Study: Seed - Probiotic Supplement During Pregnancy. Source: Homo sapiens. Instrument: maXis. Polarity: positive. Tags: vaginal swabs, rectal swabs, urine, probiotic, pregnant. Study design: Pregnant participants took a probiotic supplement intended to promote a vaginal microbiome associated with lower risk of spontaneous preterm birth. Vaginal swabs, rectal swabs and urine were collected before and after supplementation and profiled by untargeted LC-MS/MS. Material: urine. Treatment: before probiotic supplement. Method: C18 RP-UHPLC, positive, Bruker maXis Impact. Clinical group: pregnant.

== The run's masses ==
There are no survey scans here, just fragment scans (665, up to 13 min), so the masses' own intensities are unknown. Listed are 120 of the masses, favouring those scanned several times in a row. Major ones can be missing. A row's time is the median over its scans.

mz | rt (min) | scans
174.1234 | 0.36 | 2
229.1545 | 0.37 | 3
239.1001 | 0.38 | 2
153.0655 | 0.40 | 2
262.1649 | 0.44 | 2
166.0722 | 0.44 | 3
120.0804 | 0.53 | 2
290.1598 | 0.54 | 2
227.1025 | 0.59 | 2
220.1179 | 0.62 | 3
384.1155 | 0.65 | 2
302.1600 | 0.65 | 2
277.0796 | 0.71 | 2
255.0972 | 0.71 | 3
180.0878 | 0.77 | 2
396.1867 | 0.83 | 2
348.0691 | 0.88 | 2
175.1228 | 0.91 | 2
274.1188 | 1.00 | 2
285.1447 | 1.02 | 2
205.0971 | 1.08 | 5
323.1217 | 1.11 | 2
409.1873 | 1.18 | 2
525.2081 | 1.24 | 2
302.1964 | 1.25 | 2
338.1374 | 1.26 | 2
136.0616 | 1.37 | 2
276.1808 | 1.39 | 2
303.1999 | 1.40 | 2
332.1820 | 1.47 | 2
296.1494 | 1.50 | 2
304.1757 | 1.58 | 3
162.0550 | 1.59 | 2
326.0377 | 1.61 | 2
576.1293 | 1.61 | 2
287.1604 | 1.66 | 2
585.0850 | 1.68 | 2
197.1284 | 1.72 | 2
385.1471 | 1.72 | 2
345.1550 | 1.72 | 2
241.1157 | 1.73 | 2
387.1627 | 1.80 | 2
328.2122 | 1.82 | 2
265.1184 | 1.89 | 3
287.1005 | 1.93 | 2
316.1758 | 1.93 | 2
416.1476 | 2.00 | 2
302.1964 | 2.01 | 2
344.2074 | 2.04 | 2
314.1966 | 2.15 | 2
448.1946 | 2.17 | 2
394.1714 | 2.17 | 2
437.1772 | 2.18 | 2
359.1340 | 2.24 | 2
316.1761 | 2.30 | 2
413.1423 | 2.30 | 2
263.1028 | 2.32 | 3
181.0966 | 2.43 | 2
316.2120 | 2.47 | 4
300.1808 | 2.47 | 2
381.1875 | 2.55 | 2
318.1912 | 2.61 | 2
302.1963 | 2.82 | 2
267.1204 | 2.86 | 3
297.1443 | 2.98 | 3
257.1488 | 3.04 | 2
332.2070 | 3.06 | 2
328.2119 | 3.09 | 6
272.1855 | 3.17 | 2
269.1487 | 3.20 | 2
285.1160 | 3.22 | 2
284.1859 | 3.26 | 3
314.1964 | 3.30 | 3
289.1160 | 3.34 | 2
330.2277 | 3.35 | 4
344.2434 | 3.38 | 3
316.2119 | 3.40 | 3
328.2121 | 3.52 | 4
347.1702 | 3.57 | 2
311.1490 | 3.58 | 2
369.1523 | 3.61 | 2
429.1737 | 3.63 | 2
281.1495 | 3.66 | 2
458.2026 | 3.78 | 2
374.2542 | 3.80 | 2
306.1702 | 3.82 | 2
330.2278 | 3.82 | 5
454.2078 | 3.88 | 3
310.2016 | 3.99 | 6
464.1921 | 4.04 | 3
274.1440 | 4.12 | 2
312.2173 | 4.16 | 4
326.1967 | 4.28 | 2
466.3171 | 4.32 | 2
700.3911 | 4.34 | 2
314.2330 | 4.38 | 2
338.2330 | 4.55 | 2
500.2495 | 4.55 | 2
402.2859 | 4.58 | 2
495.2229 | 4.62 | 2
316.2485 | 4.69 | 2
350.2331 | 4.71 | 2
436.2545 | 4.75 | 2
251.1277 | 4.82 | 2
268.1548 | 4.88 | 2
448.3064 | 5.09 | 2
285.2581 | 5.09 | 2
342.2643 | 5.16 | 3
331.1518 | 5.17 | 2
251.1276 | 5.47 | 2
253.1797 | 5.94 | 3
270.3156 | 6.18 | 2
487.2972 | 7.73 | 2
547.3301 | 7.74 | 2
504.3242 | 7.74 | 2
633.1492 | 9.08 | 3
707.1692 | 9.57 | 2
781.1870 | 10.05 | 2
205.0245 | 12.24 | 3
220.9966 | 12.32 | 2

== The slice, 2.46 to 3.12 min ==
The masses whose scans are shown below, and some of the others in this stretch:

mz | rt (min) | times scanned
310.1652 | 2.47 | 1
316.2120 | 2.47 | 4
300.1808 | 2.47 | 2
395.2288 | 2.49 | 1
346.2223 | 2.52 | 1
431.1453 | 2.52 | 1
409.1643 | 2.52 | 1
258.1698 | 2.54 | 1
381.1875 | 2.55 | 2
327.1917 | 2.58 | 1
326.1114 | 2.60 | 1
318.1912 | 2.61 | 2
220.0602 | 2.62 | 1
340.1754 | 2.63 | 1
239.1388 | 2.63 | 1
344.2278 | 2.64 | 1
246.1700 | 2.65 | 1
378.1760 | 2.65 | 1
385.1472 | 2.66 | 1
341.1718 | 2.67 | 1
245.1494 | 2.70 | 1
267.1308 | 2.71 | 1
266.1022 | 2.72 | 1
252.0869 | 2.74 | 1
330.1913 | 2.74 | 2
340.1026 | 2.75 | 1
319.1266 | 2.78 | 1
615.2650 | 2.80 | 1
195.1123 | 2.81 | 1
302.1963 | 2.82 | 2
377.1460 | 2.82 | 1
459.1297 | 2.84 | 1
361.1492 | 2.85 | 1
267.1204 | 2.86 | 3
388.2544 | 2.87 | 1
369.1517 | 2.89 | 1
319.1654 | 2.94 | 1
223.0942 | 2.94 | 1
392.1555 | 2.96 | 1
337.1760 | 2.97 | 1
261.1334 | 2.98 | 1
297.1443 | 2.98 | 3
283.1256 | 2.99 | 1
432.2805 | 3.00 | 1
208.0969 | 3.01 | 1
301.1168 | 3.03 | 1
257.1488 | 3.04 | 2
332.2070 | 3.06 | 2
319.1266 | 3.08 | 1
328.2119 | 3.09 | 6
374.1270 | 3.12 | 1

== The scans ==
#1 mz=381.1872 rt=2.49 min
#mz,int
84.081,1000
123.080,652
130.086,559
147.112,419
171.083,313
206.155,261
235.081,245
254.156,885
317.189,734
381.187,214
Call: Ion formula probably C15H29N2O9+. This spectrum alone may not be enough to confirm it. Confidence 0.54.
Peaks:
381.187: C15H29N2O9+ (precursor)
235.081: C9H15O7+
147.112: C6H15N2O2+
130.086: C6H12NO2+
123.080: C8H11O+
84.081: C5H10N+

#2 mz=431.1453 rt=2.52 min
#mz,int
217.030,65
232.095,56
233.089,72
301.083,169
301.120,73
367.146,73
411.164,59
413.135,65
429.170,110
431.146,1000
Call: Neutral losses: H2O to 413.135.

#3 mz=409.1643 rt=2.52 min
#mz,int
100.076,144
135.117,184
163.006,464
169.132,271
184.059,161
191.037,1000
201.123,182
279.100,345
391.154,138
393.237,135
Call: Neutral losses: H2O to 391.154. By mass alone: 135.117 C10H15+, 100.076 C5H10NO+.

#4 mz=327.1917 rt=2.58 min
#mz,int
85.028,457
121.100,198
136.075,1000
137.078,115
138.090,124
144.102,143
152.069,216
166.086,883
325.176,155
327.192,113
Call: Ion formula probably C16H27N2O5+. Confidence 0.53.
Peaks:
327.192: C16H27N2O5+ (precursor)
166.086: C9H12NO2+
152.069: C8H10NO2+
144.102: C7H14NO2+
136.075: C8H10NO+
121.100: C9H13+
85.028: C4H5O2+

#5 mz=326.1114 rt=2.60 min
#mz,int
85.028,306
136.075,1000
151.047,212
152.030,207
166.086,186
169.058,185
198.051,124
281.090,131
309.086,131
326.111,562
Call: Ion C15H17N3NaO4+, likely [M+Na]+ of C15H17N3O4; structure open. Another ion of the same compound would help confirm this. Confidence 0.75.
Peaks:
326.111: C15H17N3NaO4+ (precursor)
281.090: C14H14N2NaO3+ loss of CH3NO
198.051: C7H8N3O4+
169.058: C5H10N2NaO3+
166.086: C9H12NO2+
151.047: C5H8N2NaO2+
136.075: C8H10NO+
85.028: C4H5O2+

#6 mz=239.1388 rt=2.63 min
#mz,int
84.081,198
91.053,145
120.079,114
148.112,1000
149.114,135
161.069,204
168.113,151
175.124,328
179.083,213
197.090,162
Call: Ion formula probably C12H19N2O3+.

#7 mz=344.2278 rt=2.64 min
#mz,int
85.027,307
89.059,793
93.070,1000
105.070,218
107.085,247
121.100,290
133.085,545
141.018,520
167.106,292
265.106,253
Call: Tentatively heptaethylene glycol, OCCOCCOCCOCCOCCOCCOCCO (C14H30O8, [M+NH4]+). Confidence 0.56.
Ranked candidates for C14H30O8 [M+NH4]+:
heptaethylene glycol, OCCOCCOCCOCCOCCOCCOCCO, p=56%
2-(1,2,12-trihydroperoxydodecan-2-yloxy)ethanol, OCCOC(CCCCCCCCCCOO)(COO)OO, p=3%
other, p=41%
Peaks:
167.106: C10H15O2+
141.018: C6H5O4+
133.085: C6H13O3+
121.100: C9H13+
107.085: C8H11+
105.070: C8H9+
93.070: C7H9+
89.059: C4H9O2+
85.027: C4H5O2+

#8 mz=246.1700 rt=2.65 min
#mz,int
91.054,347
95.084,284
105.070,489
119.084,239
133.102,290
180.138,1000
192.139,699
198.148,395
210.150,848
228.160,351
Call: Composition C12H24NO4+; not identified further. A better scan would help confirm this. Confidence 0.95.
Peaks:
228.160: C12H22NO3+ loss of H2O
198.148: C11H20NO2+ loss of CH4O2
180.138: C11H18NO+
119.084: C9H11+
105.070: C8H9+
91.054: C7H7+

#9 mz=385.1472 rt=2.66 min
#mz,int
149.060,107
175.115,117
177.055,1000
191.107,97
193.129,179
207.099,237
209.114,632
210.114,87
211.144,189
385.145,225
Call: Ion formula probably C16H26NaO9+. Confidence 0.73.
Peaks:
385.145: C16H26NaO9+ (precursor)
209.114: C10H18NaO3+
207.099: C10H16NaO3+
191.107: C12H15O2+
177.055: C10H9O3+
149.060: C9H9O2+

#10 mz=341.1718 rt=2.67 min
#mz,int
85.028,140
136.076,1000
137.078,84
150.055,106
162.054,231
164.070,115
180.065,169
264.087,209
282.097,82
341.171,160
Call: Formula candidates: C16H25N2O6+ 0.11. By mass alone: 136.076 C8H10NO+, 85.028 C4H5O2+.

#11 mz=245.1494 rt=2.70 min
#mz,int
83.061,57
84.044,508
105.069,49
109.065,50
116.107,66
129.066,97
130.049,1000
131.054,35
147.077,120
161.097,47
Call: Likely hexanoylglutamine, CCCCCC(=O)NC(CCC(N)=O)C(=O)O (C11H20N2O4, [M+H]+). Confidence 0.77.
Ranked candidates for C11H20N2O4 [M+H]+:
hexanoylglutamine, CCCCCC(=O)NC(CCC(N)=O)C(=O)O, p=77%
other, p=23%
Peaks:
130.049: C5H8NO3+ (piece *C(CCC(N)=O)C(=O)O)
129.066: C5H9N2O2+
116.107: C6H14NO+ (piece *NC(=O)CCCCC)
109.065: C7H9O+
105.069: C8H9+
84.044: C4H6NO+
83.061: C4H7N2+

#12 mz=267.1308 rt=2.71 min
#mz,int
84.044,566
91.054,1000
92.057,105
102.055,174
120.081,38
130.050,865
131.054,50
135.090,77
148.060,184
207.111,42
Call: Elutes with scan 11, and together they fit one molecule, C11H20N2O4, as [M+H]+ there and [M+Na]+ here. Tentatively hexanoylglutamine, CCCCCC(=O)NC(CCC(N)=O)C(=O)O (C11H20N2O4, [M+Na]+). Confidence 0.68. Likely class: Carboxylic acids and derivatives. Another ion of the same compound would help confirm this.
Peaks:
207.111: C9H16N2NaO2+ loss of C2H4O2
148.060: C5H10NO4+
130.050: C5H8NO3+
102.055: C4H8NO2+
91.054: C7H7+
84.044: C4H6NO+

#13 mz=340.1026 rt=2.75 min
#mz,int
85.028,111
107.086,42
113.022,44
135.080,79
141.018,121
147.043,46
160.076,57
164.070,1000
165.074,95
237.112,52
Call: Ion C15H18NO8+, likely [M+H]+ of C15H17NO8; structure open. Confidence 0.94.
Ranked candidates for C15H17NO8 [M+H]+:
O=C1CCc2cc(OC3OC(C(=O)O)C(O)C(O)C3O)ccc2N1, p=29%
C=CC(=O)Nc1ccc(OC2OC(C(=O)O)C(O)C(O)C2O)cc1, p=4%
5-Hydroxy-6-methoxyindole glucuronide, COc1cc2[nH]ccc2cc1OC1OC(C(=O)O)C(O)C(O)C1O, p=4%
other, p=63%
Peaks:
237.112: C13H17O4+
164.070: C9H10NO2+
160.076: C10H10NO+
147.043: C9H7O2+
141.018: C6H5O4+
135.080: C9H11O+
107.086: C8H11+
85.028: C4H5O2+

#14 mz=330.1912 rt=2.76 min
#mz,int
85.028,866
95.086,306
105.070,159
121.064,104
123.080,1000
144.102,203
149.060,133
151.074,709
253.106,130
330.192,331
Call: CAR 9:2;O2, C16H27NO6, [M+H]+; acylcarnitine by its class-specific fragments.
Peaks:
330.192: C16H28NO6+ (precursor)
253.106: C13H17O5+
151.074: C9H11O2+
149.060: C9H9O2+
144.102: C7H14NO2+
123.080: C8H11O+
121.064: C8H9O+
105.070: C8H9+
95.086: C7H11+
85.028: C4H5O2+

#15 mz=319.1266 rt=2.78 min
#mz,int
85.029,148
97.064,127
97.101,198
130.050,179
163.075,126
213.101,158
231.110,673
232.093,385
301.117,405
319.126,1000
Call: Ion formula probably C14H20N2NaO5+. Confidence 0.53.
Peaks:
319.126: C14H20N2NaO5+ (precursor)
231.110: C11H16N2NaO2+ loss of C3H4O3
213.101: C13H13N2O+
163.075: C10H11O2+
130.050: C5H8NO3+
97.101: C7H13+
97.064: C6H9O+
85.029: C4H5O2+

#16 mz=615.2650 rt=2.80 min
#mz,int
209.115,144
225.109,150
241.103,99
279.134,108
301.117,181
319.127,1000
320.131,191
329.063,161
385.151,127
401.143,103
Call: Ion C28H40N4NaO10+, likely [2M+Na]+ of C14H20N2O5; structure open. Another ion of the same compound would help confirm this. Confidence 0.70.
Peaks:
385.151: C19H21N4O5+
319.127: C14H20N2NaO5+
301.117: C16H17N2O4+
241.103: C7H17N2O7+
225.109: C10H18NaO4+

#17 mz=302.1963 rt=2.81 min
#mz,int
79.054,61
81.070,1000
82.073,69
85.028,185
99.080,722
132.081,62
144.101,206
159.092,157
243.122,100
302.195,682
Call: Ion C15H28NO5+, likely [M+H]+ of C15H27NO5; structure open. Confidence 0.71.
Peaks:
302.195: C15H28NO5+ (precursor)
243.122: C12H19O5+ loss of C3H9N
144.101: C7H14NO2+
132.081: C9H10N+
99.080: C6H11O+
85.028: C4H5O2+
81.070: C6H9+
79.054: C6H7+

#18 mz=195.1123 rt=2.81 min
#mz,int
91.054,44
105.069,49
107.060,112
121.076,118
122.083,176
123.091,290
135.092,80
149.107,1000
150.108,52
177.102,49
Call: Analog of 2-Hydroxy-N-phenylpropanamide (CC(O)C(=O)Nc1ccccc1); mass difference +29.0265, +CH3N. So [M+H]+ of C10H14N2O2. The link is tentative.
Peaks:
177.102: C10H13N2O+ loss of H2O
149.107: C9H13N2+ loss of CH2O2
135.092: C8H11N2+ loss of C2H4O2
123.091: C7H11N2+ loss of C3H4O2
122.083: C7H10N2+•
121.076: C7H9N2+ loss of C3H6O2
105.069: C8H9+ loss of C2H6N2O2
91.054: C7H7+

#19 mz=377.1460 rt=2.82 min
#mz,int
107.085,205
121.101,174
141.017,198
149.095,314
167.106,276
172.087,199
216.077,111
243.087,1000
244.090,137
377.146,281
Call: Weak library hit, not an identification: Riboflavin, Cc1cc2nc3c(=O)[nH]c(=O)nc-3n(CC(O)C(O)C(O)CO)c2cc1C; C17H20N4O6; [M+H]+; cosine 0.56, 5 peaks. Formula candidates: C17H21N4O6+ 0.65. Top candidate: [M+H]+ of C17H20N4O6. Under C17H21N4O6+: assigned product ions: 243.087 C12H11N4O2+, 216.077 C11H10N3O2+, 172.087 C10H10N3+, 167.106 C10H15O2+, 141.017 C6H5O4+, 121.101 C9H13+, 107.085 C8H11+.

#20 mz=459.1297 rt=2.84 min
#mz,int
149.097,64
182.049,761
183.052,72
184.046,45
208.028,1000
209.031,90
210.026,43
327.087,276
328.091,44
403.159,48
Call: Likely CSc1nc(NC(=O)NC(C(=O)O)C(C)O)c2ncn(C3OC(CO)C(O)C3O)c2n1 (C16H22N6O8S, [M+H]+). Confidence 0.73. Likely class: Purine nucleosides.
Ranked candidates for C16H22N6O8S [M+H]+:
CSc1nc(NC(=O)NC(C(=O)O)C(C)O)c2ncn(C3OC(CO)C(O)C3O)c2n1, p=73%
other, p=27%
Peaks:
327.087: C11H15N6O4S+ (piece *n1cnc2c(NC(=O)NC(C(=O)O)C(C)O)nc(SC)nc21)
210.026: C6H4N5O4+
208.028: C7H6N5OS+
182.049: C6H8N5S+
149.097: C10H13O+

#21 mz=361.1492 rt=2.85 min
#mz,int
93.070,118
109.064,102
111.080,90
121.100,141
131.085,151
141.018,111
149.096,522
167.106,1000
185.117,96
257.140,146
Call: Composition C16H25O9+; not identified further. Confidence 0.94.
Peaks:
185.117: C10H17O3+
167.106: C10H15O2+
149.096: C10H13O+
141.018: C6H5O4+
131.085: C10H11+
121.100: C9H13+
111.080: C7H11O+
109.064: C7H9O+
93.070: C7H9+

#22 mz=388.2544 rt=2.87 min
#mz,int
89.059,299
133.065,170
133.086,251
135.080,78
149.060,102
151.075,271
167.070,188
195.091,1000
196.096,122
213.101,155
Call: Ion formula probably C16H38NO9+. A better scan would help confirm this.

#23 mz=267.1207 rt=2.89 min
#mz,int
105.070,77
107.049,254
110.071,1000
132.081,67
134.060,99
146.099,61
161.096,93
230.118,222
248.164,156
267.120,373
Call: By mass alone: 132.081 C9H10N+, 110.071 C5H8N3+, 105.070 C8H9+.

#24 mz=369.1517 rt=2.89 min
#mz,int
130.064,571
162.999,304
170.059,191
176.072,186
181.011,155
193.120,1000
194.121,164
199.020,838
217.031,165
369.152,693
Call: Ion C16H26NaO8+, likely [M+Na]+ of C16H26O8; structure open. Confidence 0.79.
Peaks:
369.152: C16H26NaO8+ (precursor)
217.031: C6H10NaO7+
199.020: C6H8NaO6+
193.120: C10H18NaO2+
181.011: C6H6NaO5+
162.999: C6H4NaO4+

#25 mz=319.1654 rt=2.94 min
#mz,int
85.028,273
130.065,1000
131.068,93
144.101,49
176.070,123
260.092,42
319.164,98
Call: Tentatively C[N+](C)(C)CC(CC(=O)[O-])OC(=O)Cc1c[nH]c2ccccc12 (C17H22N2O4, [M+H]+). Confidence 0.64.
Ranked candidates for C17H22N2O4 [M+H]+:
C[N+](C)(C)CC(CC(=O)[O-])OC(=O)Cc1c[nH]c2ccccc12, p=64%
other, p=36%
Peaks:
319.164: C17H23N2O4+ (precursor)
260.092: C14H14NO4+ loss of C3H9N
176.070: C10H10NO2+
144.101: C7H14NO2+
130.065: C9H8N+
85.028: C4H5O2+

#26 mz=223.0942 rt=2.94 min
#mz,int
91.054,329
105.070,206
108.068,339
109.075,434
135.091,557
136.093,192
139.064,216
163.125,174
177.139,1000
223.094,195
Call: No annotation.

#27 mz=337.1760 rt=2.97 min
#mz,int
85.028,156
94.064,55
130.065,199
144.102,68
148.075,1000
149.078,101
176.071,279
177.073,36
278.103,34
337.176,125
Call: Ion formula probably C17H25N2O5+. Confidence 0.66.
Ranked candidates for C17H24N2O5 [M+H]+:
C[N+](C)(C)CC(CC(=O)[O-])OC(=O)CCC(=O)Nc1ccccc1 (in silico), p=14%
other, p=86%
Peaks:
337.176: C17H25N2O5+ (precursor)
176.071: C10H10NO2+
148.075: C9H10NO+
144.102: C7H14NO2+
130.065: C9H8N+
94.064: C6H8N+
85.028: C4H5O2+

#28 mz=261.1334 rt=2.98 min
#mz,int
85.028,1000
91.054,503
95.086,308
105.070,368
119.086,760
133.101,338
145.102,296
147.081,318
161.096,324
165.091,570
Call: Ion C12H21O6+, likely [M+H]+ of C12H20O6; structure open. Confidence 0.94.
Peaks:
165.091: C10H13O2+
161.096: C11H13O+
147.081: C10H11O+
133.101: C10H13+
119.086: C9H11+
105.070: C8H9+
95.086: C7H11+
91.054: C7H7+
85.028: C4H5O2+

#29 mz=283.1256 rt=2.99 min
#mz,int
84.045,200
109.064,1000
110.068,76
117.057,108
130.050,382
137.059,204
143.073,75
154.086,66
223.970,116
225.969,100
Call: By mass alone: 154.086 C8H12NO2+, 130.050 C5H8NO3+, 109.064 C7H9O+, 84.045 C4H6NO+.

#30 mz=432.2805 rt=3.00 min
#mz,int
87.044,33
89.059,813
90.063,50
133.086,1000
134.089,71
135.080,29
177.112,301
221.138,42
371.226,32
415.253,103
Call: Likely Nonaethylene glycol, OCCOCCOCCOCCOCCOCCOCCOCCOCCO (C18H38O10, [M+NH4]+). Confidence 0.86. Likely class: Organooxygen compounds.
Ranked candidates for C18H38O10 [M+NH4]+:
Nonaethylene glycol, OCCOCCOCCOCCOCCOCCOCCOCCOCCO, p=86%
other, p=14%
Peaks:
415.253: C18H39O10+ loss of NH3
221.138: C10H21O5+ (piece *CCOCCOCCOCCOCCO)
177.112: C8H17O4+ (piece *CCOCCOCCOCCO)
133.086: C6H13O3+ (piece *CCOCCOCCO)
89.059: C4H9O2+ (piece *CCOCCO)

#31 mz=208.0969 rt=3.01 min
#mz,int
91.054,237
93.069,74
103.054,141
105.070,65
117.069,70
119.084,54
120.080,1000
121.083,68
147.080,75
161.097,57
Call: Ion C11H14NO3+, likely [M+H]+ of C11H13NO3; structure open. Confidence 0.95.
Ranked candidates for C11H13NO3 [M+H]+:
N-acetylphenylalanine, CC(=O)NC(Cc1ccccc1)C(=O)O, p=17%
other, p=83%
Peaks:
147.080: C10H11O+ loss of CH3NO2
120.080: C8H10N+ loss of C3H4O3
117.069: C9H9+ loss of C2H5NO3
105.070: C8H9+
103.054: C8H7+
93.069: C7H9+
91.054: C7H7+

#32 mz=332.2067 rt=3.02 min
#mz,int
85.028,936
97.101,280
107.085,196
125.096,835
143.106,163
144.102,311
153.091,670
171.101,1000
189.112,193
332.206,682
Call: CAR 9:1;O2, C16H29NO6, [M+H]+; acylcarnitine by its class-specific fragments.
Peaks:
332.206: C16H30NO6+ (precursor)
189.112: C9H17O4+
171.101: C9H15O3+
153.091: C9H13O2+
144.102: C7H14NO2+
143.106: C8H15O2+
125.096: C8H13O+
107.085: C8H11+
97.101: C7H13+
85.028: C4H5O2+

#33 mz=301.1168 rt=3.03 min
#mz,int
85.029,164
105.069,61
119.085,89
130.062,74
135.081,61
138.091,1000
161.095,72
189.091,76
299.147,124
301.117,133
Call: Ion formula probably C14H18N2NaO4+. Another ion of the same compound would help confirm this. Confidence 0.58.
Peaks:
301.117: C14H18N2NaO4+ (precursor)
189.091: C12H13O2+
161.095: C11H13O+
138.091: C8H12NO+
130.062: C7H9NNa+
119.085: C9H11+
85.029: C4H5O2+

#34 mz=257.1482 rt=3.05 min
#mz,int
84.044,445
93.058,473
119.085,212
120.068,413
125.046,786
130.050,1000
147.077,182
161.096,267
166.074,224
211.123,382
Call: Ion formula probably C12H21N2O4+. Confidence 0.60.
Ranked candidates for C12H20N2O4 [M+H]+:
5-amino-2-(hept-2-enoylamino)-5-oxopentanoic acid, CCCCC=CC(=O)NC(CCC(N)=O)C(=O)O (in silico), p=11%
N(2)-[(2E)-3-methylhex-2-enoyl]-glutamine, CCCC(C)=CC(=O)NC(CCC(N)=O)C(=O)O, p=4%
other, p=85%
Peaks:
166.074: C8H10N2O2+•
161.096: C11H13O+
147.077: C5H11N2O3+
130.050: C5H8NO3+
125.046: C6H7NO2+•
120.068: C7H8N2+•
119.085: C9H11+
84.044: C4H6NO+

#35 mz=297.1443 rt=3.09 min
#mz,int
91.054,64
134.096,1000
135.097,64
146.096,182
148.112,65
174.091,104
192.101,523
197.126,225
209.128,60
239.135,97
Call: Ion formula probably C14H21N2O5+. Confidence 0.80.
Peaks:
209.128: C11H17N2O2+ loss of C3H4O3
192.101: C11H14NO2+
174.091: C11H12NO+
148.112: C10H14N+
146.096: C10H12N+
134.096: C9H12N+
91.054: C7H7+

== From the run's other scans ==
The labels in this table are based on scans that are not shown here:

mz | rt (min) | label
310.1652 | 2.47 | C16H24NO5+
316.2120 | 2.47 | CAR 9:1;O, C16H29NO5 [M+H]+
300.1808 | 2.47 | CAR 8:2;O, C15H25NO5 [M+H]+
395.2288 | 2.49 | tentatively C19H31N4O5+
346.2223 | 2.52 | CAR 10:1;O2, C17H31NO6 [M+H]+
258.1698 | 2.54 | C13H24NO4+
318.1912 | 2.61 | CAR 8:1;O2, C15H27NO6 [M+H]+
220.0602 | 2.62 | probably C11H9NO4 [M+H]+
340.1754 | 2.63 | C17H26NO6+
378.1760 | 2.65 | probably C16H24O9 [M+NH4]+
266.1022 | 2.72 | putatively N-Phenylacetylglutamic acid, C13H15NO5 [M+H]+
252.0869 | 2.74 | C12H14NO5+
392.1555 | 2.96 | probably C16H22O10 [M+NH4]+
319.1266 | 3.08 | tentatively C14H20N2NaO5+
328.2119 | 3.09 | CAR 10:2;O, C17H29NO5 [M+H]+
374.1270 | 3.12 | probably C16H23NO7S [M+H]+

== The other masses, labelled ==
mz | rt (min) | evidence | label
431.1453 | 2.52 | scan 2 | unassigned
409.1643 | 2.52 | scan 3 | unassigned
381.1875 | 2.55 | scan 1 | tentatively C15H29N2O9+
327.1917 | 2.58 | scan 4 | tentatively C16H27N2O5+
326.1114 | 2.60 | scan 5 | probably C15H17N3O4 [M+Na]+
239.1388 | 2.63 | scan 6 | tentatively C12H19N2O3+
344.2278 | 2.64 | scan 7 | tentatively heptaethylene glycol, C14H30O8 [M+NH4]+, usually a lab contaminant
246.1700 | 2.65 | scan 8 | probably C12H24NO4+
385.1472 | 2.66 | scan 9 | tentatively C16H26NaO9+
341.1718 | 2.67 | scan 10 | unassigned
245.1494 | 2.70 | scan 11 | likely hexanoylglutamine, C11H20N2O4 [M+H]+
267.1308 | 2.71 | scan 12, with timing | probably [M+Na]+ of the molecule that gives 245.1494 (likely hexanoylglutamine)
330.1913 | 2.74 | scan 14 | CAR 9:2;O2, C16H27NO6 [M+H]+
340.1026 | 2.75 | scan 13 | probably C15H17NO8 [M+H]+
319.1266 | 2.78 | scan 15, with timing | probably [M+Na]+ of the molecule that gives 615.2650 (C14H20N2O5)
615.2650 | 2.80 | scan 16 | probably C14H20N2O5 [2M+Na]+
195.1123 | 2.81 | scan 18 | probably C10H14N2O2 [M+H]+
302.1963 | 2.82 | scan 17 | probably C15H27NO5 [M+H]+
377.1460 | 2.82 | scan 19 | unassigned
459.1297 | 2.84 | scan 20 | likely CSc1nc(NC(=O)NC(C(=O)O)C(C)O)c2ncn(C3OC(CO)C(O)C3O)c2n1, C16H22N6O8S [M+H]+
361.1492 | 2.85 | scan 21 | C16H25O9+
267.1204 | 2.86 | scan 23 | unassigned
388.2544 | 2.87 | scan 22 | tentatively C16H38NO9+
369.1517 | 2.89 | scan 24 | probably C16H26O8 [M+Na]+
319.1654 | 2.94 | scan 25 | tentatively C[N+](C)(C)CC(CC(=O)[O-])OC(=O)Cc1c[nH]c2ccccc12, C17H22N2O4 [M+H]+
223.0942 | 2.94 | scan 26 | unassigned
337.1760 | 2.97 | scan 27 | tentatively C17H25N2O5+
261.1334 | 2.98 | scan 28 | probably C12H20O6 [M+H]+
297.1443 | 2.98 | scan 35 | tentatively C14H21N2O5+
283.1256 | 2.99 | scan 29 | unassigned
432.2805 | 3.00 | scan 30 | likely Nonaethylene glycol, C18H38O10 [M+NH4]+, usually a lab contaminant
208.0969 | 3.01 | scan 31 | probably C11H13NO3 [M+H]+
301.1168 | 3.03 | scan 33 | tentatively C14H18N2NaO4+
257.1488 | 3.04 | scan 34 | tentatively C12H21N2O4+
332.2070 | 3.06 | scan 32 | CAR 9:1;O2, C16H29NO6 [M+H]+

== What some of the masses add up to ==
- At 2.70 min, 2 masses probably come from one molecule, likely hexanoylglutamine (C11H20N2O4): 245.1494 [M+H]+ and 267.1308 [M+Na]+.
- At 2.80 min, 2 masses probably come from one molecule, C14H20N2O5: 615.2650 [2M+Na]+ and 319.1266 [M+Na]+.